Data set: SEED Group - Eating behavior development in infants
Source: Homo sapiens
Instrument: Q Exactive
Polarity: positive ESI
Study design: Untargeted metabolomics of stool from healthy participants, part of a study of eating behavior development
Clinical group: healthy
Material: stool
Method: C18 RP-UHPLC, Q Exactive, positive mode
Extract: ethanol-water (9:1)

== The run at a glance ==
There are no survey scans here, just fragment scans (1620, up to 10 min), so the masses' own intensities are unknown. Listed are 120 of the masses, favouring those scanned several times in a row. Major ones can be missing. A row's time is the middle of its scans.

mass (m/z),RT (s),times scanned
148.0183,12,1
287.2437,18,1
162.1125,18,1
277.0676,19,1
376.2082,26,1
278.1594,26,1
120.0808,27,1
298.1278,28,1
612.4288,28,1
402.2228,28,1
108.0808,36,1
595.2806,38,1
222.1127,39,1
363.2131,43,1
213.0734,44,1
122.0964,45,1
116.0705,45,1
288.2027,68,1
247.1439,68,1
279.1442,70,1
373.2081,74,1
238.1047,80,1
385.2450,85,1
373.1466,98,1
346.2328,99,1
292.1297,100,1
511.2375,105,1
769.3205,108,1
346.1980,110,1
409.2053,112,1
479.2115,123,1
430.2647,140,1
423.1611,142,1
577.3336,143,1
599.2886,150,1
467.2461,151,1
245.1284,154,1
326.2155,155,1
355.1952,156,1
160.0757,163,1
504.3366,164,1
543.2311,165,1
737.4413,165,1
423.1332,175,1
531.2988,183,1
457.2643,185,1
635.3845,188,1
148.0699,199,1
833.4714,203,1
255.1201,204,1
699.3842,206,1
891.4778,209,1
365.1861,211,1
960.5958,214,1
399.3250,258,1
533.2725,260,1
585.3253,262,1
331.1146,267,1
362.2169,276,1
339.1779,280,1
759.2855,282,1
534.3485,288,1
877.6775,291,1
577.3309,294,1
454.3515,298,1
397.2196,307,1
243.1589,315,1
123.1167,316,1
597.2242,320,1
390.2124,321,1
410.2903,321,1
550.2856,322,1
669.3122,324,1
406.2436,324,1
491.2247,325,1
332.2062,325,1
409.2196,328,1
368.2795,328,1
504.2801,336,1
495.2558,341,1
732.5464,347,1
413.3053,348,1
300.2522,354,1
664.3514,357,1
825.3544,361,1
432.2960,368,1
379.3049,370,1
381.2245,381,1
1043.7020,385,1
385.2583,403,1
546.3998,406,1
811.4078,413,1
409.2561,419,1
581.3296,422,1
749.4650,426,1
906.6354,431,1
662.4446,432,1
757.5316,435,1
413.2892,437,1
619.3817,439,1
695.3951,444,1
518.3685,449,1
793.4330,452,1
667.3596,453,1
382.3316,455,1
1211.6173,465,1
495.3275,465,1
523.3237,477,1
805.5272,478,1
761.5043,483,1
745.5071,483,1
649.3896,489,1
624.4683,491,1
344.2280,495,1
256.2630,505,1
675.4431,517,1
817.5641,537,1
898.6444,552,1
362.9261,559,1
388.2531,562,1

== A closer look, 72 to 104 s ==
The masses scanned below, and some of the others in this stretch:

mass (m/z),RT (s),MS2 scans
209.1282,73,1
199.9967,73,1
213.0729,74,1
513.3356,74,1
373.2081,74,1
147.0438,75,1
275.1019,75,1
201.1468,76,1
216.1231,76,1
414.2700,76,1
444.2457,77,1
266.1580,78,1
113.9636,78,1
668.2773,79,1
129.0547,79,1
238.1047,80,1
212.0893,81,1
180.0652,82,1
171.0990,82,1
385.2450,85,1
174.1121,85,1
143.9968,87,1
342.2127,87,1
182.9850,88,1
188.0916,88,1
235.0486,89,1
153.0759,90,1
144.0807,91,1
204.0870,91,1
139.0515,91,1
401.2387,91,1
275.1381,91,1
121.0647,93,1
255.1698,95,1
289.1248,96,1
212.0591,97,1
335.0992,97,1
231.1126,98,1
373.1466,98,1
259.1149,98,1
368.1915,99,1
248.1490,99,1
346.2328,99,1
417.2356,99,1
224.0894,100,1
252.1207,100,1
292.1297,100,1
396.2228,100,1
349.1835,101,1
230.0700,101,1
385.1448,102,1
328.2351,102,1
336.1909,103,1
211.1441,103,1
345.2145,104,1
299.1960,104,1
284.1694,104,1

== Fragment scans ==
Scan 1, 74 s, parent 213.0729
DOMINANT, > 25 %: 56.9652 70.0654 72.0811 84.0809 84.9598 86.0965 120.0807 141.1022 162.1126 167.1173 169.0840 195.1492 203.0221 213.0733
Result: Precursor loses CO2 to 169.0840. Low-mass fragments fit 120.0807 C8H10N+.

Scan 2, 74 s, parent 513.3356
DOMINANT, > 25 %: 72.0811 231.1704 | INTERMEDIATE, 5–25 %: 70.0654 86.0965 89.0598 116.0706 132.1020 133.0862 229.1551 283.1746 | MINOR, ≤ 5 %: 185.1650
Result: Low-mass fragments fit 132.1020 C6H14NO2+, 116.0706 C5H10NO2+, 89.0598 C4H9O2+, 86.0965 C5H12N+, 72.0811 C4H10N+, 70.0654 C4H8N+.

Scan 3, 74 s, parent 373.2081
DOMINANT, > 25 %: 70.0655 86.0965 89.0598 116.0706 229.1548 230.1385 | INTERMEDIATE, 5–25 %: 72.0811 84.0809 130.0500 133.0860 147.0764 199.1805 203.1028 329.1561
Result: C16H29N4O6+; most likely C16H28N4O6 as [M+H]+. No structure assigned. Estimated probability 0.94. Class: Polypeptides.
Fragment ions: 70.0655 C4H8N+; 72.0811 C4H10N+; 84.0809 C5H10N+; 86.0965 C5H12N+; 89.0598 C4H9O2+; 116.0706 C5H10NO2+; 130.0500 C5H8NO3+; 147.0764 C5H11N2O3+; 199.1805 C11H23N2O+; 203.1028 C8H15N2O4+; 229.1548 C11H21N2O3+; 230.1385 C11H20NO4+

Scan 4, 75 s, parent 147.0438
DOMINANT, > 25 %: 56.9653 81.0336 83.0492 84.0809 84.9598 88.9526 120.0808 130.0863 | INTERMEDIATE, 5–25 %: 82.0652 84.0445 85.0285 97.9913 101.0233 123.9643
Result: Low-mass fragments fit 84.0809 C5H10N+, 84.0445 C4H6NO+, 83.0492 C5H7O+, 82.0652 C5H8N+, 81.0336 C5H5O+.

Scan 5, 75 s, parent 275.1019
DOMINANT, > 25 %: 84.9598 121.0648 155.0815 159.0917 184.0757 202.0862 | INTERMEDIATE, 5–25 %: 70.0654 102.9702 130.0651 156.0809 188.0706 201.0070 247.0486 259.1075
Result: Low-mass fragments fit 159.0917 C10H11N2+, 156.0809 C11H10N+, 155.0815 C7H11N2O2+, 130.0651 C9H8N+, 121.0648 C8H9O+, 70.0654 C4H8N+.

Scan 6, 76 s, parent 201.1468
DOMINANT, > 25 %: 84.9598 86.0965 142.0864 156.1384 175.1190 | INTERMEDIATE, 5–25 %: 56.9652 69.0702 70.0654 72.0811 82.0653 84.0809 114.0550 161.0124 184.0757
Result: Low-mass fragments fit 156.1384 C9H18NO+, 142.0864 C7H12NO2+.

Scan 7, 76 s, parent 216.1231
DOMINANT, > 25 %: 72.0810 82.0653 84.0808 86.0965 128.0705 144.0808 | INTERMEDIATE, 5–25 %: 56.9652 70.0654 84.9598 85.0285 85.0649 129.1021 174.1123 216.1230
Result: C10H18NO4+; most likely C10H17NO4 as [M+H]+. No structure assigned. Estimated probability 0.71. Class: Carboxylic acids and derivatives.
Fragment ions: 70.0654 C4H8N+; 72.0810 C4H10N+; 82.0653 C5H8N+; 84.0808 C5H10N+; 85.0285 C4H5O2+; 85.0649 C5H9O+; 86.0965 C5H12N+; 128.0705 C6H10NO2+ (C4H8O2 lost); 144.0808 C10H10N+; 174.1123 C8H16NO3+ (C2H2O lost); 216.1230 C10H18NO4+ precursor

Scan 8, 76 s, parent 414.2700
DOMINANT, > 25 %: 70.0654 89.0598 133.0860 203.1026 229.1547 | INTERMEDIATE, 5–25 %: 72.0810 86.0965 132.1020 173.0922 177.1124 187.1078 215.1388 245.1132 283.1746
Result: Low-mass fragments fit 173.0922 C7H13N2O3+, 132.1020 C6H14NO2+, 89.0598 C4H9O2+, 86.0965 C5H12N+, 72.0810 C4H10N+, 70.0654 C4H8N+. Ranked ion formulas (unconfirmed): C19H36N5O5+, score 0.09.

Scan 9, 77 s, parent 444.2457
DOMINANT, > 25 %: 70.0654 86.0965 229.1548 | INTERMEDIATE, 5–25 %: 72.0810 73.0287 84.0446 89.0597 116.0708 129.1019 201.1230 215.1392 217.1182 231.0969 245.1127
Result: C19H34N5O7+; most likely C19H33N5O7 as [M+H]+. No structure assigned. A better scan would help confirm this. Estimated probability 0.92.
Fragment ions: 70.0654 C4H8N+; 72.0810 C4H10N+; 73.0287 C3H5O2+; 84.0446 C4H6NO+; 86.0965 C5H12N+; 89.0597 C4H9O2+; 116.0708 C5H10NO2+; 129.1019 C6H13N2O+; 201.1230 C9H17N2O3+; 215.1392 C10H19N2O3+; 217.1182 C9H17N2O4+; 229.1548 C11H21N2O3+; 231.0969 C9H15N2O5+; 245.1127 C10H17N2O5+

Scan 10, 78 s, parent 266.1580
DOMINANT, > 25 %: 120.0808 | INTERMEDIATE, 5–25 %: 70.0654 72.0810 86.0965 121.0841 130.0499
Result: [M+H]+ of C14H20N2O3; a weak lead is Valylphenylalanine, CC(C)C(N)C(=O)NC(Cc1ccccc1)C(=O)O or something close to it. Estimated probability 0.69. Class: Carboxylic acids and derivatives. The selected precursor is its M+1 isotope peak.

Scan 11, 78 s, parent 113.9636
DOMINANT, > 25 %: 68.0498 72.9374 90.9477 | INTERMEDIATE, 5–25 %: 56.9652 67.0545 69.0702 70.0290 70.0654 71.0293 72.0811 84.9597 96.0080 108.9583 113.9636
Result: Probably not a sample metabolite as such: iron adduct ion, FeC2H4NO+. Estimated probability 0.97.

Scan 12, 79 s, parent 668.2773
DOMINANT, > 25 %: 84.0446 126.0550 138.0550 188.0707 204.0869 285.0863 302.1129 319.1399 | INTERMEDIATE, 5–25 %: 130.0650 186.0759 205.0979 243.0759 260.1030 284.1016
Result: C29H42N5O13+; most likely C29H41N5O13 as [M+H]+. No structure assigned. Estimated probability 0.92.
Fragment ions: 84.0446 C4H6NO+; 126.0550 C6H8NO2+; 130.0650 C9H8N+; 138.0550 C7H8NO2+; 186.0759 C8H12NO4+; 188.0707 C11H10NO2+; 204.0869 C8H14NO5+; 205.0979 C11H13N2O2+; 243.0759 C13H11N2O3+; 260.1030 C13H14N3O3+; 284.1016 C12H16N2O6+•; 285.0863 C15H13N2O4+; 302.1129 C15H16N3O4+

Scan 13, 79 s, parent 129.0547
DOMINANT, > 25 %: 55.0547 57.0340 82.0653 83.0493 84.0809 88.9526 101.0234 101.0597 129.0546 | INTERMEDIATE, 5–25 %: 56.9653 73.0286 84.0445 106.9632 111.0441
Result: Precursor loses CO to 101.0597, C2H4 to 101.0234, CH2O2 to 83.0493, C2H2O3 to 55.0547. Low-mass fragments fit 111.0441 C6H7O2+, 101.0597 C5H9O2+, 101.0234 C4H5O3+, 84.0445 C4H6NO+, 83.0493 C5H7O+, 73.0286 C3H5O2+, 57.0340 C3H5O+, 55.0547 C4H7+.

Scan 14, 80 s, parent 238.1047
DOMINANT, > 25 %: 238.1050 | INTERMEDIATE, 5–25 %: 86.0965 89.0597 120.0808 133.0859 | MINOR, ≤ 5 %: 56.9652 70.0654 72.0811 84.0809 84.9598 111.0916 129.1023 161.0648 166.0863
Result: Elutes with scan 7, and together they fit one molecule, C10H17NO4, as [M+H]+ there and [M+Na]+ here. That would make the ion C10H17NNaO4+.
Fragment ions: 70.0654 C4H8N+; 72.0811 C4H10N+; 84.0809 C5H10N+; 86.0965 C5H12N+; 89.0597 C4H9O2+; 120.0808 C8H10N+; 166.0863 C9H12NO2+; 238.1050 C10H17NNaO4+ precursor

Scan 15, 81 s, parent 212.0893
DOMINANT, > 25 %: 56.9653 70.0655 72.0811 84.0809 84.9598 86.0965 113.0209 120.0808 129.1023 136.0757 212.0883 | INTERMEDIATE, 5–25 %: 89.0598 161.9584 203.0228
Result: C8H15NNaO4+; most likely C8H15NO4 as [M+Na]+. No structure assigned. Estimated probability 0.92. Class: Carboxylic acids and derivatives. Another ion of the same compound would help confirm this.
Fragment ions: 70.0655 C4H8N+; 72.0811 C4H10N+; 84.0809 C5H10N+; 86.0965 C5H12N+; 89.0598 C4H9O2+; 113.0209 C3H6NaO3+ (C5H9NO lost); 120.0808 C8H10N+; 136.0757 C8H10NO+; 212.0883 C8H15NNaO4+ precursor

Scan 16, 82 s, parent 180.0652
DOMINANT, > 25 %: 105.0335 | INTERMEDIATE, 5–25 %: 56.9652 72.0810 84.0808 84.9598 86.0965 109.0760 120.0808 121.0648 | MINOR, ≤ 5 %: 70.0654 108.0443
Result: C9H10NO3+; most likely C9H9NO3 as [M+H]+. No structure assigned. Estimated probability 0.99.
Structure candidates for C9H9NO3 [M+H]+, most likely first: Hippuric acid, O=C(O)CNC(=O)c1ccccc1, p=0.36; O=C(O)CNC=C1C=CC=CC1=O, p=0.07; not listed, p=0.57
Fragment ions: 105.0335 C7H5O+ (C2H5NO2 lost); 108.0443 C6H6NO+ (C3H4O2 lost); 121.0648 C8H9O+ (CHNO2 lost)

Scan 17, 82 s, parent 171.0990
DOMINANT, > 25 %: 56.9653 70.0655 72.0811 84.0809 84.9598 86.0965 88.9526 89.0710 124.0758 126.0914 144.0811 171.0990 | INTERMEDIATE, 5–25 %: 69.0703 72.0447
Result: Low-mass fragments fit 126.0914 C7H12NO+, 124.0758 C7H10NO+.

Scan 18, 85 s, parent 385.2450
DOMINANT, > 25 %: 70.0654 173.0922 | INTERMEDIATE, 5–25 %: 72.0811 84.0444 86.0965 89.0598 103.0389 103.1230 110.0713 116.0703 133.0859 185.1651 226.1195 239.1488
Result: C18H33N4O5+; most likely C18H32N4O5 as [M+H]+. No structure assigned. Estimated probability 0.90.
Structure candidates for C18H32N4O5 [M+H]+, most likely first: CC(C)CC(NC(=O)C(N)C(C)C)C(=O)N1CCCC1C(=O)NCC(=O)O, p=0.11; CCC(C)C(NC(=O)C(N)C(C)C)C(=O)N1CCCC1C(=O)NCC(=O)O (in silico), p=0.04; not listed, p=0.85
Fragment ions: 70.0654 C4H8N+; 72.0811 C4H10N+; 84.0444 C4H6NO+; 86.0965 C5H12N+; 103.0389 C4H7O3+; 103.1230 C5H15N2+; 110.0713 C5H8N3+; 116.0703 C5H10NO2+; 173.0922 C7H13N2O3+; 185.1651 C10H21N2O+; 226.1195 C10H16N3O3+

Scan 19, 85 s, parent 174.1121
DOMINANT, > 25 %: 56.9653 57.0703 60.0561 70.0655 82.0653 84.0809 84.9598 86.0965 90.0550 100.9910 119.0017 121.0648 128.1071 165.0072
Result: C8H16NO3+; most likely C8H15NO3 as [M+H]+. No structure assigned. Estimated probability 0.90.
Fragment ions: 57.0703 C4H9+; 70.0655 C4H8N+; 82.0653 C5H8N+ (C3H8O3 lost); 84.0809 C5H10N+ (C3H6O3 lost); 86.0965 C5H12N+ (C3H4O3 lost); 90.0550 C3H8NO2+ (C5H8O lost); 121.0648 C8H9O+ (2 H2O + NH3 lost); 128.1071 C7H14NO+ (CH2O2 lost)

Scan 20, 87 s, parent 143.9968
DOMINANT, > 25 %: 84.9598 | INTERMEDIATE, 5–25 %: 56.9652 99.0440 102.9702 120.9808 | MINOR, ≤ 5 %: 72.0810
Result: Likely inorganic or metal-containing ion. Estimated probability 0.80.

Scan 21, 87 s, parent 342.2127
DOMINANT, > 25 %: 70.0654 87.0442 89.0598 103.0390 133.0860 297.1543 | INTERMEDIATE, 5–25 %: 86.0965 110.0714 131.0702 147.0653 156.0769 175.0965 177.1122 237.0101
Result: Composition C14H32NO8+; not identified further. Estimated probability 0.98.
Fragment ions: 87.0442 C4H7O2+; 89.0598 C4H9O2+; 103.0390 C4H7O3+; 131.0702 C6H11O3+; 147.0653 C6H11O4+; 175.0965 C8H15O4+; 177.1122 C8H17O4+; 297.1543 C12H25O8+ (C2H7N lost)

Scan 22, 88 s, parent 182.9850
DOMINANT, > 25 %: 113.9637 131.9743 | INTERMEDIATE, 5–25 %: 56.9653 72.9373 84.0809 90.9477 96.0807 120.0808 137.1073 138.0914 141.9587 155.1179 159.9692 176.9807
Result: Likely inorganic or metal-containing ion. Estimated probability 0.80.

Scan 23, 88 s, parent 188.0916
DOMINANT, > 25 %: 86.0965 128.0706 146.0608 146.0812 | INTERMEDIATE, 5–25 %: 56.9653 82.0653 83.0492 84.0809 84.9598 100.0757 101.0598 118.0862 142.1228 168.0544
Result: C8H14NO4+; most likely C8H13NO4 as [M+H]+. No structure assigned. Estimated probability 0.72.
Fragment ions: 82.0653 C5H8N+; 83.0492 C5H7O+; 84.0809 C5H10N+; 86.0965 C5H12N+; 100.0757 C5H10NO+ (C3H4O3 lost); 101.0598 C5H9O2+ (C3H5NO2 lost); 118.0862 C5H12NO2+ (C3H2O2 lost); 128.0706 C6H10NO2+ (C2H4O2 lost); 146.0812 C6H12NO3+ (C2H2O lost)

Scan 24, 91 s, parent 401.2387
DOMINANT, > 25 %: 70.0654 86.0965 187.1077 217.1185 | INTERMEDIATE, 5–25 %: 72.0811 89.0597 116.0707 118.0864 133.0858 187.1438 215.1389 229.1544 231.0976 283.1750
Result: C18H33N4O6+; most likely C18H32N4O6 as [M+H]+. No structure assigned. Estimated probability 0.99. Class: Polypeptides.
Fragment ions: 70.0654 C4H8N+; 72.0811 C4H10N+; 86.0965 C5H12N+; 89.0597 C4H9O2+; 116.0707 C5H10NO2+; 118.0864 C5H12NO2+; 187.1077 C8H15N2O3+; 187.1438 C9H19N2O2+; 215.1389 C10H19N2O3+; 217.1185 C9H17N2O4+; 229.1544 C11H21N2O3+; 231.0976 C9H15N2O5+

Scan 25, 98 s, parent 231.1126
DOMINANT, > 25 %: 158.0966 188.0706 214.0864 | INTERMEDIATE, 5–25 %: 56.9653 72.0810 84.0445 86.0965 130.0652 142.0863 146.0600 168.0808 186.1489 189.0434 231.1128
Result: Formula C13H14N2O2, ion [M+H]+. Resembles Tetrahydroharman-3-carboxylic acid (CC1NC(C(=O)O)Cc2c1[nH]c1ccccc21) but not peak for peak; possibly an isomer. Belongs to Alkaloids and derivatives / Harmala alkaloids.
Fragment ions: 130.0652 C9H8N+; 146.0600 C9H8NO+ (C4H7NO lost); 158.0966 C11H12N+ (C2H3NO2 lost); 168.0808 C12H10N+ (CH5NO2 lost); 188.0706 C11H10NO2+ (C2H5N lost); 214.0864 C13H12NO2+ (NH3 lost); 231.1128 C13H15N2O2+ precursor

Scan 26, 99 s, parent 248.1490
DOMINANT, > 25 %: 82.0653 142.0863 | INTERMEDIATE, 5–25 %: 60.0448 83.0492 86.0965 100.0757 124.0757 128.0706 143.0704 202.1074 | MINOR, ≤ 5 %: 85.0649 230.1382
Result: C11H22NO5+; most likely C11H21NO5 as [M+H]+. No structure assigned. Estimated probability 0.83.
Fragment ions: 60.0448 C2H6NO+; 82.0653 C5H8N+; 83.0492 C5H7O+; 85.0649 C5H9O+; 86.0965 C5H12N+; 100.0757 C5H10NO+; 124.0757 C7H10NO+; 128.0706 C6H10NO2+; 142.0863 C7H12NO2+; 143.0704 C7H11O3+; 202.1074 C9H16NO4+ (C2H6O lost); 230.1382 C11H20NO4+ (H2O lost)

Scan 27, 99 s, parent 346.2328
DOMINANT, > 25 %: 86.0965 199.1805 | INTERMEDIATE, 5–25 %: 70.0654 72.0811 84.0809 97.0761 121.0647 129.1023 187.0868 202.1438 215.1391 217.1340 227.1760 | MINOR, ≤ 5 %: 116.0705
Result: C16H32N3O5+; most likely C16H31N3O5 as [M+H]+. No structure assigned. Estimated probability 0.95. Class: Polypeptides.
Fragment ions: 70.0654 C4H8N+; 72.0811 C4H10N+; 84.0809 C5H10N+; 86.0965 C5H12N+; 97.0761 C5H9N2+; 116.0705 C5H10NO2+; 121.0647 C8H9O+; 129.1023 C6H13N2O+; 187.0868 C11H11N2O+; 199.1805 C11H23N2O+; 202.1438 C10H20NO3+; 215.1391 C10H19N2O3+; 217.1340 C13H17N2O+; 227.1760 C12H23N2O2+

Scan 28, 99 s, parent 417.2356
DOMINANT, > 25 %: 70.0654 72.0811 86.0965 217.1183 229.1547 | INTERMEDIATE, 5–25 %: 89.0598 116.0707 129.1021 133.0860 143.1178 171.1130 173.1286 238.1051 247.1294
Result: C18H33N4O7+; most likely C18H32N4O7 as [M+H]+. No structure assigned. Estimated probability 0.96.
Fragment ions: 70.0654 C4H8N+; 72.0811 C4H10N+; 86.0965 C5H12N+; 89.0598 C4H9O2+; 116.0707 C5H10NO2+; 129.1021 C6H13N2O+; 143.1178 C7H15N2O+; 171.1130 C8H15N2O2+; 173.1286 C8H17N2O2+; 217.1183 C9H17N2O4+; 229.1547 C11H21N2O3+; 247.1294 C10H19N2O5+

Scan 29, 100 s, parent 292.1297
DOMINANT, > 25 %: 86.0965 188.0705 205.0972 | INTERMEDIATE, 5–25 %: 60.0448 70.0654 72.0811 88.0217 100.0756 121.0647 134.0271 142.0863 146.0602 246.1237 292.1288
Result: [M+H]+ of C14H17N3O4; probably NC(CO)C(=O)NC(Cc1c[nH]c2ccccc12)C(=O)O or a near isomer. Estimated probability 0.70. Class: Carboxylic acids and derivatives.
Fragment ions: 60.0448 C2H6NO+; 70.0654 C4H8N+; 72.0811 C4H10N+; 86.0965 C5H12N+; 100.0756 C5H10NO+; 121.0647 C8H9O+; 142.0863 C7H12NO2+; 146.0602 C9H8NO+; 188.0705 C11H10NO2+; 205.0972 C11H13N2O2+ (C3H5NO2 lost); 246.1237 C13H16N3O2+ (CH2O2 lost); 292.1288 C14H18N3O4+ precursor

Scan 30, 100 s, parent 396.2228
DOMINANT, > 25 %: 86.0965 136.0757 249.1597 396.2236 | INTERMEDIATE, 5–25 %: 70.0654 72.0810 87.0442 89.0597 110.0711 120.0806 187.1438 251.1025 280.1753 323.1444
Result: Tentative composition C17H34NO9+. Another ion of the same compound would help confirm this. Estimated probability 0.54.
Fragment ions: 70.0654 C4H8N+; 72.0810 C4H10N+; 86.0965 C5H12N+; 87.0442 C4H7O2+; 89.0597 C4H9O2+; 120.0806 C8H10N+; 136.0757 C8H10NO+; 280.1753 C12H26NO6+; 396.2236 C17H34NO9+ precursor

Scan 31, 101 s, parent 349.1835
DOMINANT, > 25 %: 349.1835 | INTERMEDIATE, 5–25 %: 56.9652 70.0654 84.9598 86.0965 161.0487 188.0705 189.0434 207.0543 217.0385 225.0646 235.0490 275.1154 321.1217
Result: Probably not a sample metabolite as such: calcium adduct ion, CaC14H33N2O3S+. Estimated probability 0.53.

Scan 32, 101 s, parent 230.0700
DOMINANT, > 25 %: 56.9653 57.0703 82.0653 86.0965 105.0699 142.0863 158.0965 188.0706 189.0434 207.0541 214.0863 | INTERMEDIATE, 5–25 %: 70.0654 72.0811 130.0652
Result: Low-mass fragments fit 142.0863 C7H12NO2+, 86.0965 C5H12N+, 82.0653 C5H8N+, 72.0811 C4H10N+, 70.0654 C4H8N+, 57.0703 C4H9+.

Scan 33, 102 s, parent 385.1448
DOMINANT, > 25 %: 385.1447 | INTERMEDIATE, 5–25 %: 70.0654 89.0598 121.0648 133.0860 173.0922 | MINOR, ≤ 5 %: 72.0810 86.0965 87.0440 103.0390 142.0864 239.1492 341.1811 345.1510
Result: Ranked ion formulas (unconfirmed): C13H25N2O11+, score 0.75. Assuming C13H25N2O11+: fragment formulas: 239.1492 C10H23O6+, 173.0922 C7H13N2O3+, 142.0864 C7H12NO2+, 121.0648 C8H9O+, 103.0390 C4H7O3+, 89.0598 C4H9O2+, 87.0440 C4H7O2+, 86.0965 C5H12N+, 72.0810 C4H10N+, 70.0654 C4H8N+.

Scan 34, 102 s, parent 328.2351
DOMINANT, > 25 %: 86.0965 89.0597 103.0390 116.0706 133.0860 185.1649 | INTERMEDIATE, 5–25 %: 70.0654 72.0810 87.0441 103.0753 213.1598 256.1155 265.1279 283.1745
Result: Low-mass fragments fit 116.0706 C5H10NO2+, 103.0753 C5H11O2+, 103.0390 C4H7O3+, 89.0597 C4H9O2+, 87.0441 C4H7O2+, 86.0965 C5H12N+, 72.0810 C4H10N+, 70.0654 C4H8N+.

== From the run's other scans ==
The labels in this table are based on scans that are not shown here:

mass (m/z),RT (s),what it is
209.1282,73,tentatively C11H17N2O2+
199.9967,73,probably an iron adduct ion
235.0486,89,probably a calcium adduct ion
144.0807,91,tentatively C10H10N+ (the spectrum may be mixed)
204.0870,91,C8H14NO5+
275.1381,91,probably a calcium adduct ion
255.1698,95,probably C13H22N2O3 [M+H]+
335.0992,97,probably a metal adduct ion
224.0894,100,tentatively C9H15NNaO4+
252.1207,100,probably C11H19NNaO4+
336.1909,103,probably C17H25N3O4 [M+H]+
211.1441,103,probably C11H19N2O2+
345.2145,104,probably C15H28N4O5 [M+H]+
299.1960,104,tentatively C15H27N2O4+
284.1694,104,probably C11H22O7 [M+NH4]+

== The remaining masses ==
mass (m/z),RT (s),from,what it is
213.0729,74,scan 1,unknown
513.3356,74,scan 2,unknown
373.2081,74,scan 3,probably C16H28N4O6 [M+H]+
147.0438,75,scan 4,unknown
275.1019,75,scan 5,unknown
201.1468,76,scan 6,unknown
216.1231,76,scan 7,probably C10H17NO4 [M+H]+
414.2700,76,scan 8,unknown
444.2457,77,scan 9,probably C19H33N5O7 [M+H]+
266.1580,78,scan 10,perhaps an isotope peak of C14H21N2O3+
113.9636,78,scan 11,probably an iron adduct ion
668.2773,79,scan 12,probably C29H41N5O13 [M+H]+
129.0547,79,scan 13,unknown
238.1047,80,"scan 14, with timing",probably [M+Na]+ of the molecule that gives 216.1231 (C10H17NO4)
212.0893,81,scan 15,probably C8H15NO4 [M+Na]+
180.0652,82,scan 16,probably C9H9NO3 [M+H]+
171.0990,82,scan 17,unknown
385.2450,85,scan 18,probably C18H32N4O5 [M+H]+
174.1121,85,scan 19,probably C8H15NO3 [M+H]+
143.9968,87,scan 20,probably an inorganic or metal-containing ion
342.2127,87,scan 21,C14H32NO8+
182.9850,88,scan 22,probably an inorganic or metal-containing ion
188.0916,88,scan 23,probably C8H13NO4 [M+H]+
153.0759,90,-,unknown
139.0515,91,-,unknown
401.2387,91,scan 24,probably C18H32N4O6 [M+H]+
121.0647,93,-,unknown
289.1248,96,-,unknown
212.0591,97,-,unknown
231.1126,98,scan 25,"tentatively Tetrahydroharman-3-carboxylic acid or an isomer, C13H14N2O2 [M+H]+"
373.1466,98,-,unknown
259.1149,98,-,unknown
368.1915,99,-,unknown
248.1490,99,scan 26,probably C11H21NO5 [M+H]+
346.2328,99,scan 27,probably C16H31N3O5 [M+H]+
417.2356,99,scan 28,probably C18H32N4O7 [M+H]+
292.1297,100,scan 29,"likely NC(CO)C(=O)NC(Cc1c[nH]c2ccccc12)C(=O)O or an isomer, C14H17N3O4 [M+H]+"
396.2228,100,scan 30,tentatively C17H34NO9+
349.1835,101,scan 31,probably a calcium adduct ion
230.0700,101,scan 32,unknown
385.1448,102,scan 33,unknown
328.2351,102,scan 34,unknown

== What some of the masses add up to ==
- At 76 s, 2 masses probably come from one molecule, C10H17NO4: 216.1231 [M+H]+ and 238.1047 [M+Na]+.